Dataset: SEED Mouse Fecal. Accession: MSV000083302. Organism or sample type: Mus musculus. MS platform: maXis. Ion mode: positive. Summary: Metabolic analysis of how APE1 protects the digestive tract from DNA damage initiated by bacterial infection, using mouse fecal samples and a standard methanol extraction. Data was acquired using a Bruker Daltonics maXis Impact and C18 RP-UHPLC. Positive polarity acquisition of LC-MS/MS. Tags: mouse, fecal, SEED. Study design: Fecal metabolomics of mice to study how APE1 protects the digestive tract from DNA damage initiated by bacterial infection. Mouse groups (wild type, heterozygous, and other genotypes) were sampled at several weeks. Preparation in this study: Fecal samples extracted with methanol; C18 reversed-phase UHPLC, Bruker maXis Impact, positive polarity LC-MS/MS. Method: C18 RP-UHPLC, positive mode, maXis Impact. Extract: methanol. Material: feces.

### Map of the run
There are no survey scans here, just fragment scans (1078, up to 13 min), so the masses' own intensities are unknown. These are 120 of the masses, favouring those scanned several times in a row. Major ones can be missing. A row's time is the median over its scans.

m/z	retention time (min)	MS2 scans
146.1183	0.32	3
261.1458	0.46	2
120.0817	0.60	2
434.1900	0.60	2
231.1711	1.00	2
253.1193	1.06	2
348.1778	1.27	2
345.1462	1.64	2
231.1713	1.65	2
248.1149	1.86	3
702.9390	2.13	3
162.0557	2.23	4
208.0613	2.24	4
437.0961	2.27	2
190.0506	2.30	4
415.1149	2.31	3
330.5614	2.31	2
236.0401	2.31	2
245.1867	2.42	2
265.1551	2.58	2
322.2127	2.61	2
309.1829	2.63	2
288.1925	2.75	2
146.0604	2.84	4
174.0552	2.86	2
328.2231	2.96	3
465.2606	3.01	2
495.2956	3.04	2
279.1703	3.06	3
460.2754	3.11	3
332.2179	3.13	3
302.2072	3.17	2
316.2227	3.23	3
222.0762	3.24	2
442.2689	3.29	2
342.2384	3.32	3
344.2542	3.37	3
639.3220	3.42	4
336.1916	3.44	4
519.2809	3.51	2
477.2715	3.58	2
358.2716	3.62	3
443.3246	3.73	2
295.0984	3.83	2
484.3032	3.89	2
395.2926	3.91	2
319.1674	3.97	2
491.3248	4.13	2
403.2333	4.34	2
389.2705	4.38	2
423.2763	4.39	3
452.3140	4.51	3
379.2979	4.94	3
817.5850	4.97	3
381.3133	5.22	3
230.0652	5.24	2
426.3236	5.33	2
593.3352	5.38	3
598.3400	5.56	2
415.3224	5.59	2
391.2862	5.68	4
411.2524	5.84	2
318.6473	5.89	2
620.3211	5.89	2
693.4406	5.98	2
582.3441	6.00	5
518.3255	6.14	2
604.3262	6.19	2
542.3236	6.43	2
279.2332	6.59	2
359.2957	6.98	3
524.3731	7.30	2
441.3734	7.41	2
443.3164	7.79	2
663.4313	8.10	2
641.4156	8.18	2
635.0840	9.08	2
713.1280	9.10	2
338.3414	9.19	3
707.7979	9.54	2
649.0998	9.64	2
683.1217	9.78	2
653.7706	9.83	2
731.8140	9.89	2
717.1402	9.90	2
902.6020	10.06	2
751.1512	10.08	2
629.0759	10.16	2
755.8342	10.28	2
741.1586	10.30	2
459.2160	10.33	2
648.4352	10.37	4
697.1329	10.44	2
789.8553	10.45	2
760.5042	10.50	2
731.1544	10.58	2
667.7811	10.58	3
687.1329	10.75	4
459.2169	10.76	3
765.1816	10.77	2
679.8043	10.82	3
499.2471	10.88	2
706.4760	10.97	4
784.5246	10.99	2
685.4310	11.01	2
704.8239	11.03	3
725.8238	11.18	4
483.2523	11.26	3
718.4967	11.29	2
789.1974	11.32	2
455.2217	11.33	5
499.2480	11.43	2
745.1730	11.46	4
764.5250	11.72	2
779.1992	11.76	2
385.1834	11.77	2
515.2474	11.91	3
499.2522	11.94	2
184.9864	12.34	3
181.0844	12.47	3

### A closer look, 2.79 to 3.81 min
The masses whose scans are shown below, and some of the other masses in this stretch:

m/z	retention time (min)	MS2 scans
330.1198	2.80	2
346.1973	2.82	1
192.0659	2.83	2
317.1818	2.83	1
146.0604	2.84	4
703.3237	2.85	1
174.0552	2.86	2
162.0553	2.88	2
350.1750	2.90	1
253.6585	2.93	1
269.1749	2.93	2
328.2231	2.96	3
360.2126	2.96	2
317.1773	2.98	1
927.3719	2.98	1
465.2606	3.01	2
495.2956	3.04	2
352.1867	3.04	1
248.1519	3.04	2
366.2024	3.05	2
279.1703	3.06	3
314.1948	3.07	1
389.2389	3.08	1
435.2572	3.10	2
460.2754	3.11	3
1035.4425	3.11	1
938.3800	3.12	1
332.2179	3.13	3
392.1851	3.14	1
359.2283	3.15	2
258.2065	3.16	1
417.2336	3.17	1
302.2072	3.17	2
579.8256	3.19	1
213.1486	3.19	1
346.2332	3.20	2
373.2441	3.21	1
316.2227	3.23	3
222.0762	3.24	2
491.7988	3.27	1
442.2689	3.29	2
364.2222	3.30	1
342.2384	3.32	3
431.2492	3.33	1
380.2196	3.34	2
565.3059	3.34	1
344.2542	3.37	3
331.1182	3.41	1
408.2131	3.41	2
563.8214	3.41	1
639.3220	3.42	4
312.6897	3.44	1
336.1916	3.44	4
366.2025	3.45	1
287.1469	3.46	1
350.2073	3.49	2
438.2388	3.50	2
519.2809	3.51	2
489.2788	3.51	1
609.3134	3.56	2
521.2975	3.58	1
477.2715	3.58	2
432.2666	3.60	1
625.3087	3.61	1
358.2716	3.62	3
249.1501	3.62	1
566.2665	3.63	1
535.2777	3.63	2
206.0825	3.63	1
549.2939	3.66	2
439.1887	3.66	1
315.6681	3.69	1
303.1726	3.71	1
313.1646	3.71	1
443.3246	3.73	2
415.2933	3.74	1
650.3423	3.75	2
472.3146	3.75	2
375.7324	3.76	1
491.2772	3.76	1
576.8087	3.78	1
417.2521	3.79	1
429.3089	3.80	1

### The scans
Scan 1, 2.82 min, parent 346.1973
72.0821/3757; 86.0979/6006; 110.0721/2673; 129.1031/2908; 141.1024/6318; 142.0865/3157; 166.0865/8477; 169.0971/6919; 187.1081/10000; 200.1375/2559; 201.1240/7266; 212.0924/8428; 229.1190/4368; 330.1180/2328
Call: Likely formula C15H27N3O6 ([M+H]+, ion C15H28N3O6+).
Peak assignments: 72.0821: C4H10N+; 86.0979: C5H12N+; 110.0721: C5H8N3+; 129.1031: C6H13N2O+; 141.1024: C7H13N2O+; 142.0865: C7H12NO2+; 166.0865: C9H12NO2+ loss of C6H16N2O4; 187.1081: C8H15N2O3+ loss of C7H13NO3; 201.1240: C9H17N2O3+ loss of C6H11NO3; 212.0924: C10H14NO4+ loss of C5H14N2O2; 229.1190: C10H17N2O4+ loss of C5H11NO2

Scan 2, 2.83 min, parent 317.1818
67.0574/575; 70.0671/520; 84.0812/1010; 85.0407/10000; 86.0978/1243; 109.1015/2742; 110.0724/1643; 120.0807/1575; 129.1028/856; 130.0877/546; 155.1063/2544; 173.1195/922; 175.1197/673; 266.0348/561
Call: By mass alone: 130.0877 C6H12NO2+, 109.1015 C8H13+, 86.0978 C5H12N+, 85.0407 C3H5N2O+, 84.0812 C5H10N+. Formula: undetermined. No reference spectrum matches.

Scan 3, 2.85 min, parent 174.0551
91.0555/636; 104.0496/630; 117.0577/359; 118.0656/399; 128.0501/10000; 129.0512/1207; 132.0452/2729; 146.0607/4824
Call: Composition C10H8NO2+; not identified further. Class: Indoles and derivatives.
Peak assignments: 91.0555: C7H7+ loss of C3HNO2; 104.0496: C7H6N+ loss of C3H2O2; 128.0501: C9H6N+ loss of CH2O2; 132.0452: C8H6NO+ loss of C2H2O; 146.0607: C9H8NO+ loss of CO

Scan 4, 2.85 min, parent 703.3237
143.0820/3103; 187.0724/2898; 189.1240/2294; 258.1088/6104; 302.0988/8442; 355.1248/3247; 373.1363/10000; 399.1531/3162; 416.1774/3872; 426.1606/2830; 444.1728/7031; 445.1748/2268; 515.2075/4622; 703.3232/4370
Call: Likely formula C28H46N8O13 ([M+H]+, ion C28H47N8O13+). Class: Polypeptides.
Peak assignments: 143.0820: C6H11N2O2+; 187.0724: C7H11N2O4+; 189.1240: C8H17N2O3+; 426.1606: C12H24N7O10+; 703.3232: C28H47N8O13+ (precursor)

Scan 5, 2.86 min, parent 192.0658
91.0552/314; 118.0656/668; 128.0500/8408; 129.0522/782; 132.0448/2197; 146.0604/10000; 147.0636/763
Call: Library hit: (2-oxo-2,3-dihydro-1H-indol-3-yl)acetic acid; C10H9NO3; [M+H]+; O=C(O)CC1C(=O)Nc2ccccc21. Belongs to Organoheterocyclic compounds > Indoles and derivatives.
Peak assignments: 91.0552: C7H7+ benzyl/tropylium; 118.0656: C8H8N+ loss of C2H2O3; 128.0500: C9H6N+ loss of CH2O2 + H2O; 132.0448: C8H6NO+ (piece *C1C(=O)Nc2ccccc21); 146.0604: C9H8NO+ loss of CH2O2

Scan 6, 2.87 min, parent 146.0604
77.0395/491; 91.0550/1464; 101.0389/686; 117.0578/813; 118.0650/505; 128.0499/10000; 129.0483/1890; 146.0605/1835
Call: Composition C9H8NO+; not identified further. Class: Isoquinolines and derivatives.
Peak assignments: 77.0395: C6H5+ loss of C3H3NO; 91.0550: C7H7+ loss of C2HNO; 101.0389: C8H5+ loss of CH3NO; 118.0650: C8H8N+ loss of CO; 128.0499: C9H6N+ loss of H2O; 146.0605: C9H8NO+ (precursor)

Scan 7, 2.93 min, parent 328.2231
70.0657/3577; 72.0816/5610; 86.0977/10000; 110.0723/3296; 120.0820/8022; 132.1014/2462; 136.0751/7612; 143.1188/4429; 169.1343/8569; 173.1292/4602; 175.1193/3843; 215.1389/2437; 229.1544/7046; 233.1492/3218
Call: Likely formula C16H29N3O4 ([M+H]+, ion C16H30N3O4+).
Candidates for C16H29N3O4 [M+H]+, with the chance of each: Pro-Val-Ile, CCC(C)C(NC(=O)C(NC(=O)C1CCCN1)C(C)C)C(=O)O 0.20; not listed 0.80
Peak assignments: 70.0657: C4H8N+; 72.0816: C4H10N+; 86.0977: C5H12N+; 110.0723: C5H8N3+; 120.0820: C8H10N+; 143.1188: C7H15N2O+ loss of C9H15NO3; 169.1343: C9H17N2O+ loss of C7H13NO3; 173.1292: C8H17N2O2+ loss of C8H13NO2

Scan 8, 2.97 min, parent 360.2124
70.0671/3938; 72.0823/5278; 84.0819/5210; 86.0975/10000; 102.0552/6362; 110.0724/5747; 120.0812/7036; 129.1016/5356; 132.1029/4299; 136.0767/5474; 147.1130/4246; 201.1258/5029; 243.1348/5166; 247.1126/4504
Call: Likely formula C16H29N3O6 ([M+H]+, ion C16H30N3O6+). This scan alone may not settle the call.
Candidates for C16H29N3O6 [M+H]+, with the chance of each: Val-Glu-Leu, CC(C)CC(NC(=O)C(CCC(=O)O)NC(=O)C(N)C(C)C)C(=O)O 0.11; Val-Glu-Ile, CCC(C)C(NC(=O)C(CCC(=O)O)NC(=O)C(N)C(C)C)C(=O)O 0.04; Glu-Val-Leu, CC(C)CC(NC(=O)C(NC(=O)C(N)CCC(=O)O)C(C)C)C(=O)O 0.04; not listed 0.81
Peak assignments: 72.0823: C4H10N+; 84.0819: C5H10N+; 86.0975: C5H12N+; 102.0552: C4H8NO2+; 110.0724: C5H8N3+; 120.0812: C8H10N+; 132.1029: C6H14NO2+; 136.0767: C8H10NO+; 147.1130: C6H15N2O2+; 201.1258: C9H17N2O3+ loss of C7H13NO3; 243.1348: C11H19N2O4+ loss of C5H11NO2

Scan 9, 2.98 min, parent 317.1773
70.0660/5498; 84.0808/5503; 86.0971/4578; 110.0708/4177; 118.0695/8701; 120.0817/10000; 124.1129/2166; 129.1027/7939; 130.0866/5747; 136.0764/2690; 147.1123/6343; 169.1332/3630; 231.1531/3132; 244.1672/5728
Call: By mass alone: 124.1129 C8H14N+, 120.0817 C8H10N+, 86.0971 C5H12N+, 84.0808 C5H10N+, 70.0660 C4H8N+. Possible markers: 120.0817 (phenylalanine immonium), 86.0971 (leucine or isoleucine immonium), 84.0808 (lysine or pipecolate immonium). Formula: undetermined. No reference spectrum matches.

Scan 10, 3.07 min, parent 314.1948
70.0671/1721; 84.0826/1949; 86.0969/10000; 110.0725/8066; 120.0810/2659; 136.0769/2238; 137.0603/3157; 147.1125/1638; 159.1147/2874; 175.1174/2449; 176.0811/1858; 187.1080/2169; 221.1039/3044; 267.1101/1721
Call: By mass alone: 120.0810 C8H10N+, 86.0969 C5H12N+. Possible markers: 120.0810 (phenylalanine immonium), 86.0969 (leucine or isoleucine immonium). Formula: undetermined. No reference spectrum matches.

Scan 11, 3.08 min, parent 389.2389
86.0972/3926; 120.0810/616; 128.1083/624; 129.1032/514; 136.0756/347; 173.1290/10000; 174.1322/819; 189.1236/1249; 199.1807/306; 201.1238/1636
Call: Likely formula C17H32N4O6 ([M+H]+, ion C17H33N4O6+). Class: Polypeptides.
Candidates for C17H32N4O6 [M+H]+, with the chance of each: CC(C)CC(NC(=O)C(N)CO)C(=O)NC(CC(C)C)C(=O)NCC(=O)O (in silico) 0.12; CCC(C)C(NC(=O)C(N)CO)C(=O)NC(CC(C)C)C(=O)NCC(=O)O (in silico) 0.03; not listed 0.85
Peak assignments: 86.0972: C5H12N+; 120.0810: C8H10N+; 128.1083: C7H14NO+; 129.1032: C6H13N2O+; 173.1290: C8H17N2O2+; 189.1236: C8H17N2O3+; 201.1238: C9H17N2O3+ loss of C8H16N2O3

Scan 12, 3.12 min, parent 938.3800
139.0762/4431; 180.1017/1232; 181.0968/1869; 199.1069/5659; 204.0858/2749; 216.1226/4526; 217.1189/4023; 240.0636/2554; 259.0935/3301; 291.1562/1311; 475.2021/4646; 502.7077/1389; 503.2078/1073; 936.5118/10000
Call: Formula: undetermined. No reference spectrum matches.

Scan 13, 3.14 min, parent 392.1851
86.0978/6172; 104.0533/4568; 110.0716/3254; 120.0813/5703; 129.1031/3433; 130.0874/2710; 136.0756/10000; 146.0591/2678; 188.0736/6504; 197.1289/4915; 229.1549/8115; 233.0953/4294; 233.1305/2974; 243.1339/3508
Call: Likely formula C16H29N3O6S ([M+H]+, ion C16H30N3O6S+).
Peak assignments: 86.0978: C5H12N+; 104.0533: C4H10NS+; 110.0716: C5H8N3+; 120.0813: C8H10N+; 129.1031: C6H13N2O+; 130.0874: C6H12NO2+; 197.1289: C10H17N2O2+ loss of C6H13NO4S; 229.1549: C11H21N2O3+ loss of C5H9NO3S; 233.1305: C13H17N2O2+

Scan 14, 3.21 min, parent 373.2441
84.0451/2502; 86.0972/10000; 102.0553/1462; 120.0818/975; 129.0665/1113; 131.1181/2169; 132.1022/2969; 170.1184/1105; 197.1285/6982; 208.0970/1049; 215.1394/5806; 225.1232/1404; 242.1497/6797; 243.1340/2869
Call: Likely formula C17H32N4O5 ([M+H]+, ion C17H33N4O5+).
Peak assignments: 84.0451: C4H6NO+; 86.0972: C5H12N+; 102.0553: C4H8NO2+; 120.0818: C8H10N+; 129.0665: C5H9N2O2+; 131.1181: C6H15N2O+; 132.1022: C6H14NO2+; 170.1184: C9H16NO2+; 215.1394: C10H19N2O3+ loss of C7H14N2O2

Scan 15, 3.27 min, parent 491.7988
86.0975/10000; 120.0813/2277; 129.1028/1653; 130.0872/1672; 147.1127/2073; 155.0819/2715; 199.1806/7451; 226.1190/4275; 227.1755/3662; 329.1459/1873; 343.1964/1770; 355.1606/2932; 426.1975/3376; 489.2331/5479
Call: By mass alone: 120.0813 C8H10N+, 86.0975 C5H12N+. Possible markers: 120.0813 (phenylalanine immonium), 86.0975 (leucine or isoleucine immonium). Formula: undetermined. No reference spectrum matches.

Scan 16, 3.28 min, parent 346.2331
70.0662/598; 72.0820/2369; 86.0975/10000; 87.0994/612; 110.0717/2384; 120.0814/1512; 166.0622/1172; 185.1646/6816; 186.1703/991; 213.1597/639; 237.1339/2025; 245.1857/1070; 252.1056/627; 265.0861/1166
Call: Ion formula probably C16H32N3O5+. This scan alone may not settle the call.
Peak assignments: 70.0662: C4H8N+; 72.0820: C4H10N+; 86.0975: C5H12N+; 110.0717: C5H8N3+; 120.0814: C8H10N+; 166.0622: C7H8N3O2+

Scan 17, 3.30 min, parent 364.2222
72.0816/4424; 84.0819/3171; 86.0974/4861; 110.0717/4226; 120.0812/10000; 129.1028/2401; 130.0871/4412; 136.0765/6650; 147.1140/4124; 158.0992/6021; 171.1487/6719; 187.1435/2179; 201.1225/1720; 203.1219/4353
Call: diprotin A, CCC(C)C(N)C(=O)N1CCCC1C(=O)NC(C(=O)O)C(C)CC or a close isomer (C17H31N3O4, [M+Na]+). Class: Carboxylic acids and derivatives. This ion alone may not settle the call.
Peak assignments: 72.0816: C4H10N+; 84.0819: C5H10N+; 86.0974: C5H12N+; 110.0717: C5H8N3+; 120.0812: C8H10N+; 129.1028: C6H13N2O+; 130.0871: C6H12NO2+; 136.0765: C8H10NO+; 147.1140: C6H15N2O2+; 201.1225: C7H18N2NaO3+ loss of C10H13NO

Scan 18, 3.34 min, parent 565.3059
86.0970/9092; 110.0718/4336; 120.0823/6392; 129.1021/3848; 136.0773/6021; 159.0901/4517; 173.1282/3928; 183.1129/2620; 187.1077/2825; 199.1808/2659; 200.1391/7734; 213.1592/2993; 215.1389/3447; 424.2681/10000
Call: By mass alone: 136.0773 C8H10NO+, 120.0823 C8H10N+, 86.0970 C5H12N+. Possible markers: 136.0773 (tyrosine immonium), 120.0823 (phenylalanine immonium), 86.0970 (leucine or isoleucine immonium). Formula: undetermined. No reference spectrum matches.

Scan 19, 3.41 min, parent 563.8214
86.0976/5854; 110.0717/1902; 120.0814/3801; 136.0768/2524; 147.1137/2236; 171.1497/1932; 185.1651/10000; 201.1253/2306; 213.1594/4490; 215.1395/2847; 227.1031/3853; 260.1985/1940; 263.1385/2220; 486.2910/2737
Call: By mass alone: 147.1137 C6H15N2O2+, 120.0814 C8H10N+, 110.0717 C5H8N3+, 86.0976 C5H12N+. Possible markers: 120.0814 (phenylalanine immonium), 110.0717 (histidine immonium), 86.0976 (leucine or isoleucine immonium). Formula: undetermined. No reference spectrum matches.

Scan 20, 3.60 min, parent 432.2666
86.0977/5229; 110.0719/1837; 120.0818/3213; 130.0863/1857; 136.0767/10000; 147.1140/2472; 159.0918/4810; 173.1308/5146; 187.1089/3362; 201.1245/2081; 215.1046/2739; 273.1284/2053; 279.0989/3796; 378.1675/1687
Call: By mass alone: 120.0818 C8H10N+, 86.0977 C5H12N+. Possible markers: 120.0818 (phenylalanine immonium), 86.0977 (leucine or isoleucine immonium). Formula: undetermined. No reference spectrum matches.

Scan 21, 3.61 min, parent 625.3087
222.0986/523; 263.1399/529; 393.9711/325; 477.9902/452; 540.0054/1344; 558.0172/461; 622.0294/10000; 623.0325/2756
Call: Ion formula probably C29H45N4O11+. This scan alone may not settle the call. Much of the strong signal is not assigned to this ion.

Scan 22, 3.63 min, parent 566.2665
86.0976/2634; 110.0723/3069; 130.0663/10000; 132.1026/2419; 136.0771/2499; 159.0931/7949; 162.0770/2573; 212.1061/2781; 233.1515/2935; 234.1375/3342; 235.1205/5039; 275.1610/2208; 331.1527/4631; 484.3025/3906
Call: By mass alone: 136.0771 C8H10NO+, 130.0663 C9H8N+, 86.0976 C5H12N+. Possible markers: 136.0771 (tyrosine immonium), 130.0663 (indole methylene), 86.0976 (leucine or isoleucine immonium). Formula: undetermined. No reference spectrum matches.

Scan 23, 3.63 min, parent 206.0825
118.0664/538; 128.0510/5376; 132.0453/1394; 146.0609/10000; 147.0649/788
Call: Likely formula C11H11NO3 ([M+H]+, ion C11H12NO3+).
Peak assignments: 118.0664: C8H8N+ loss of C3H4O3; 128.0510: C9H6N+ loss of C2H6O3; 132.0453: C8H6NO+ loss of C3H6O2; 146.0609: C9H8NO+ loss of C2H4O2

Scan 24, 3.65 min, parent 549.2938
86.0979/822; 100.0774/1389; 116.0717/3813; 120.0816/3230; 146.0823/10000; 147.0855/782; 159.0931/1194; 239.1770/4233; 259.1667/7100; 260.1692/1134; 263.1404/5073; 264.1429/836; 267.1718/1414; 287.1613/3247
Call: Ion formula probably C27H41N4O8+.
Peak assignments: 86.0979: C5H12N+; 100.0774: C5H10NO+; 116.0717: C5H10NO2+; 120.0816: C8H10N+; 146.0823: C6H12NO3+; 159.0931: C10H11N2+; 239.1770: C13H23N2O2+; 259.1667: C12H23N2O4+; 263.1404: C14H19N2O3+; 267.1718: C14H23N2O3+; 287.1613: C13H23N2O5+

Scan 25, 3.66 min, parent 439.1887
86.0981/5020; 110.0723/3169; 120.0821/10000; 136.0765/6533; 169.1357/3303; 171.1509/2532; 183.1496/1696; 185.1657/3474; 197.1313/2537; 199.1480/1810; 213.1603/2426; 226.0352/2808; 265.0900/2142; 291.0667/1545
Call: Ion formula probably C24H27N2O6+. This scan alone may not settle the call.
Peak assignments: 86.0981: C5H12N+; 120.0821: C8H10N+; 136.0765: C8H10NO+; 169.1357: C9H17N2O+; 171.1509: C9H19N2O+; 183.1496: C10H19N2O+; 197.1313: C10H17N2O2+; 226.0352: C9H8NO6+; 291.0667: C18H11O4+ loss of C6H16N2O2

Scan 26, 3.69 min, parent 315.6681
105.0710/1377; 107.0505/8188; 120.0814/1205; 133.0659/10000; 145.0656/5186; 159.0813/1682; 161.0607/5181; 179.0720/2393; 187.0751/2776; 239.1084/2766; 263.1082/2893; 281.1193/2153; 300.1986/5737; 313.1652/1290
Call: By mass alone: 107.0505 C7H7O+, 105.0710 C8H9+. Formula: undetermined. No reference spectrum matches.

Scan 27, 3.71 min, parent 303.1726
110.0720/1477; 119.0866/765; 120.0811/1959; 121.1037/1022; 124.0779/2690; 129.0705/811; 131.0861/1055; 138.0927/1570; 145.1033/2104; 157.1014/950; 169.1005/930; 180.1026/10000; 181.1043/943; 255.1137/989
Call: Likely formula C17H22N2O3 ([M+H]+, ion C17H23N2O3+). This scan alone may not settle the call.
Peak assignments: 119.0866: C9H11+ loss of C8H12N2O3; 120.0811: C8H10N+ loss of C9H13NO3; 129.0705: C10H9+ loss of C7H14N2O3; 131.0861: C10H11+ loss of C7H12N2O3; 138.0927: C8H12NO+ loss of C9H11NO2; 145.1033: C11H13+ loss of C6H10N2O3; 157.1014: C12H13+ loss of C5H10N2O3; 180.1026: C10H14NO2+ loss of C7H9NO; 255.1137: C15H15N2O2+

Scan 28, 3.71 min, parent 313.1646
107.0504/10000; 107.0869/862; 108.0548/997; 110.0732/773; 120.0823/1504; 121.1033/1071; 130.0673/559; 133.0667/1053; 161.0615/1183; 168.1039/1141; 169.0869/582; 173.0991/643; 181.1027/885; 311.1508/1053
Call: By mass alone: 120.0823 C8H10N+, 107.0869 C8H11+, 107.0504 C7H7O+. Possible markers: 120.0823 (phenylalanine immonium). Formula: undetermined. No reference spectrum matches.

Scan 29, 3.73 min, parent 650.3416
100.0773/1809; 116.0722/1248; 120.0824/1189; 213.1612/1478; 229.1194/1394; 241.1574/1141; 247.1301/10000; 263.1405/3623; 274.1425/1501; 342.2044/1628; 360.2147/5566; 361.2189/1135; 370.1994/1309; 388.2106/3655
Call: Likely formula C31H47N5O10 ([M+H]+, ion C31H48N5O10+). Class: Carboxylic acids and derivatives.
Peak assignments: 100.0773: C5H10NO+; 116.0722: C5H10NO2+; 120.0824: C8H10N+; 213.1612: C11H21N2O2+; 229.1194: C10H17N2O4+; 241.1574: C12H21N2O3+; 247.1301: C10H19N2O5+; 263.1405: C14H19N2O3+; 274.1425: C11H20N3O5+; 342.2044: C16H28N3O5+; 360.2147: C16H30N3O6+; 370.1994: C17H28N3O6+; 388.2106: C17H30N3O7+

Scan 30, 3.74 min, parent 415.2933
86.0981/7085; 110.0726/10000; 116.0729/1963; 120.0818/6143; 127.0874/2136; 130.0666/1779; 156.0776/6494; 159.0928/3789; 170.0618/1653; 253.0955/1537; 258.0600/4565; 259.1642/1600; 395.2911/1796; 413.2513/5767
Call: By mass alone: 159.0928 C10H11N2+, 130.0666 C9H8N+, 120.0818 C8H10N+, 86.0981 C5H12N+. Possible markers: 159.0928 (tryptophan immonium), 130.0666 (indole methylene), 120.0818 (phenylalanine immonium). Formula: undetermined. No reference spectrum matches.

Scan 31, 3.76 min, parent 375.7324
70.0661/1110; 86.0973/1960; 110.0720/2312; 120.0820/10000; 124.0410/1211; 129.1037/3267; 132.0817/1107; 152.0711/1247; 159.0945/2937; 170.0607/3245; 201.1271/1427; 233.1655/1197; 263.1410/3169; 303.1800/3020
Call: By mass alone: 132.0817 C9H10N+, 129.1037 C6H13N2O+, 124.0410 C6H6NO2+, 120.0820 C8H10N+, 86.0973 C5H12N+, 70.0661 C4H8N+. Possible markers: 120.0820 (phenylalanine immonium), 86.0973 (leucine or isoleucine immonium). Formula: undetermined. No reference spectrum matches.

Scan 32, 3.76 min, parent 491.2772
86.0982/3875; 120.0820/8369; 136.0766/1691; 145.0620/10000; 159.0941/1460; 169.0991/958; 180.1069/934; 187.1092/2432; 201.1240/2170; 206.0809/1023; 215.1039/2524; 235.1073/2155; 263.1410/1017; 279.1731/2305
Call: By mass alone: 120.0820 C8H10N+, 86.0982 C5H12N+. Possible markers: 120.0820 (phenylalanine immonium), 86.0982 (leucine or isoleucine immonium). Formula: undetermined. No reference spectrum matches.

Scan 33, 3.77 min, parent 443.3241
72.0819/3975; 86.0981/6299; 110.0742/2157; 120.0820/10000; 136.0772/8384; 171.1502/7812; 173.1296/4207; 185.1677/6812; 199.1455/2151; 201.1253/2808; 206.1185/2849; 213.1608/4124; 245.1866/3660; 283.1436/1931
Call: Ion formula probably C22H43N4O5+.
Peak assignments: 72.0819: C4H10N+; 86.0981: C5H12N+; 120.0820: C8H10N+; 136.0772: C8H10NO+; 171.1502: C9H19N2O+; 173.1296: C8H17N2O2+; 199.1455: C10H19N2O2+; 201.1253: C9H17N2O3+; 206.1185: C12H16NO2+; 213.1608: C11H21N2O2+; 245.1866: C12H25N2O3+ loss of C10H18N2O2; 283.1436: C14H21NO5+•

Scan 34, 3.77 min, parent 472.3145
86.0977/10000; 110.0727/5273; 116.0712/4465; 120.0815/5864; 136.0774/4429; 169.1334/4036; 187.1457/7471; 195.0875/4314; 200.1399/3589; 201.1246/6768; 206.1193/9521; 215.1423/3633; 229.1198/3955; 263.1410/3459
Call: Likely formula C22H41N5O6 ([M+H]+, ion C22H42N5O6+). This scan alone may not settle the call.
Peak assignments: 86.0977: C5H12N+; 110.0727: C5H8N3+; 116.0712: C5H10NO2+; 120.0815: C8H10N+; 136.0774: C8H10NO+; 187.1457: C9H19N2O2+; 195.0875: C7H15O6+; 200.1399: C9H18N3O2+; 201.1246: C9H17N2O3+; 206.1193: C12H16NO2+; 215.1423: C13H17N3+•; 229.1198: C10H17N2O4+

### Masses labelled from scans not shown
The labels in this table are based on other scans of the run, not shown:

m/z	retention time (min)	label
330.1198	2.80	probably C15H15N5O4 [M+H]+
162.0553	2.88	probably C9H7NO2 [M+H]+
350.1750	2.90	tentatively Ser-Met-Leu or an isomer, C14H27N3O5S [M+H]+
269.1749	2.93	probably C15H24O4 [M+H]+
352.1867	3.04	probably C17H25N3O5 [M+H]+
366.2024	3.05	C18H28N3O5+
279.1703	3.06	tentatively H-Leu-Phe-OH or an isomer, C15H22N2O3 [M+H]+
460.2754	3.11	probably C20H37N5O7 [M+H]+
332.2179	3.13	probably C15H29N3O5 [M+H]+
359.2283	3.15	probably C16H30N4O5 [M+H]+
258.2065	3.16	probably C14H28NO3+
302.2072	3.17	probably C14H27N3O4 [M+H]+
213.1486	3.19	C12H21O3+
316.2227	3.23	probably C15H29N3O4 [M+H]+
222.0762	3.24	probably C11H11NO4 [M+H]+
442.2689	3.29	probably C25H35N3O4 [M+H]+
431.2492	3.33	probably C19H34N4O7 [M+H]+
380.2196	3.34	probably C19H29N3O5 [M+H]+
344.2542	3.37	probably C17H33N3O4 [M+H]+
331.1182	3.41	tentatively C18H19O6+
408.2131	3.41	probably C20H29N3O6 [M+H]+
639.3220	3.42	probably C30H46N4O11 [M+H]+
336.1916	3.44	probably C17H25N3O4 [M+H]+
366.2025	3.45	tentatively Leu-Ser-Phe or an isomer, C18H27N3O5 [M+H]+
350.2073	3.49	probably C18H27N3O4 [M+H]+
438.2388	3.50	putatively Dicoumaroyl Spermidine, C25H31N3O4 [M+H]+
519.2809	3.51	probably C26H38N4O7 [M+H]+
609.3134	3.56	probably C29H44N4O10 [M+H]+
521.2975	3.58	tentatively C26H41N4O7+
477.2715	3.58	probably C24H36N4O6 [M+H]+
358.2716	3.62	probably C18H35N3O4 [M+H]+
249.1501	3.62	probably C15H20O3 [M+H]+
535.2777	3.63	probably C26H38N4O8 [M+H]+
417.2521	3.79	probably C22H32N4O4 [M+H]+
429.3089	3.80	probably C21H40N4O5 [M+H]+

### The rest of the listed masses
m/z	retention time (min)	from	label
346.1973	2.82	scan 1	probably C15H27N3O6 [M+H]+
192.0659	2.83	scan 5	putatively (2-oxo-2,3-dihydro-1H-indol-3-yl)acetic acid, C10H9NO3 [M+H]+
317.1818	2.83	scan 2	not assigned
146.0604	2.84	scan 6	C9H8NO+
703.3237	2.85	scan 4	probably C28H46N8O13 [M+H]+
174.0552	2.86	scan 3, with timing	probably [M+H-H2O]+ of the molecule that gives 192.0659 (putatively (2-oxo-2,3-dihydro-1H-indol-3-yl)acetic acid)
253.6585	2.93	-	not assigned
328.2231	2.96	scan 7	probably C16H29N3O4 [M+H]+
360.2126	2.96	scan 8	probably C16H29N3O6 [M+H]+
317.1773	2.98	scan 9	not assigned
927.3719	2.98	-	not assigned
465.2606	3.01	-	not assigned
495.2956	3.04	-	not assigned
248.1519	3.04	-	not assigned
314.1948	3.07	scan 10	not assigned
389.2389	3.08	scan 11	probably C17H32N4O6 [M+H]+
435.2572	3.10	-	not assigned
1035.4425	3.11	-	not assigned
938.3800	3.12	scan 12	not assigned
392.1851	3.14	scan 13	probably C16H29N3O6S [M+H]+
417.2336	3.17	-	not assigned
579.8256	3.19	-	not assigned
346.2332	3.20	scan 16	tentatively C16H32N3O5+
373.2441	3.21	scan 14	probably C17H32N4O5 [M+H]+
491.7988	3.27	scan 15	not assigned
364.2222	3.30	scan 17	likely diprotin A or an isomer, C17H31N3O4 [M+Na]+
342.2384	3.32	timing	probably [M+H]+ of the molecule that gives 364.2222 (likely diprotin A or an isomer)
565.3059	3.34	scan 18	not assigned
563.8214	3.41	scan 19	not assigned
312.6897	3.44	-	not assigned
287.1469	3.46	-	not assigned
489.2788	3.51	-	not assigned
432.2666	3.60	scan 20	not assigned
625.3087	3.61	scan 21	tentatively C29H45N4O11+ (the spectrum may be mixed)
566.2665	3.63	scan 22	not assigned
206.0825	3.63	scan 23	probably C11H11NO3 [M+H]+
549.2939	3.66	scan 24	tentatively C27H41N4O8+
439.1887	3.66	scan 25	tentatively C24H27N2O6+
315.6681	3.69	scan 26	not assigned
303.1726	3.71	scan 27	probably C17H22N2O3 [M+H]+
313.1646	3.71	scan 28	not assigned
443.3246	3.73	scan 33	tentatively C22H43N4O5+
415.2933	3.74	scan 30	not assigned
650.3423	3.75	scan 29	probably C31H47N5O10 [M+H]+
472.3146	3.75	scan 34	probably C22H41N5O6 [M+H]+
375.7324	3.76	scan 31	not assigned
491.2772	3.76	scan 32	not assigned
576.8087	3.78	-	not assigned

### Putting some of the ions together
- At 2.83 min, 2 masses probably come from one molecule, putatively (2-oxo-2,3-dihydro-1H-indol-3-yl)acetic acid (C10H9NO3): 192.0659 [M+H]+ and 174.0552 [M+H-H2O]+.
- At 3.30 min, 2 masses probably come from one molecule, likely diprotin A or an isomer (C17H31N3O4): 364.2222 [M+Na]+ and 342.2384 [M+H]+.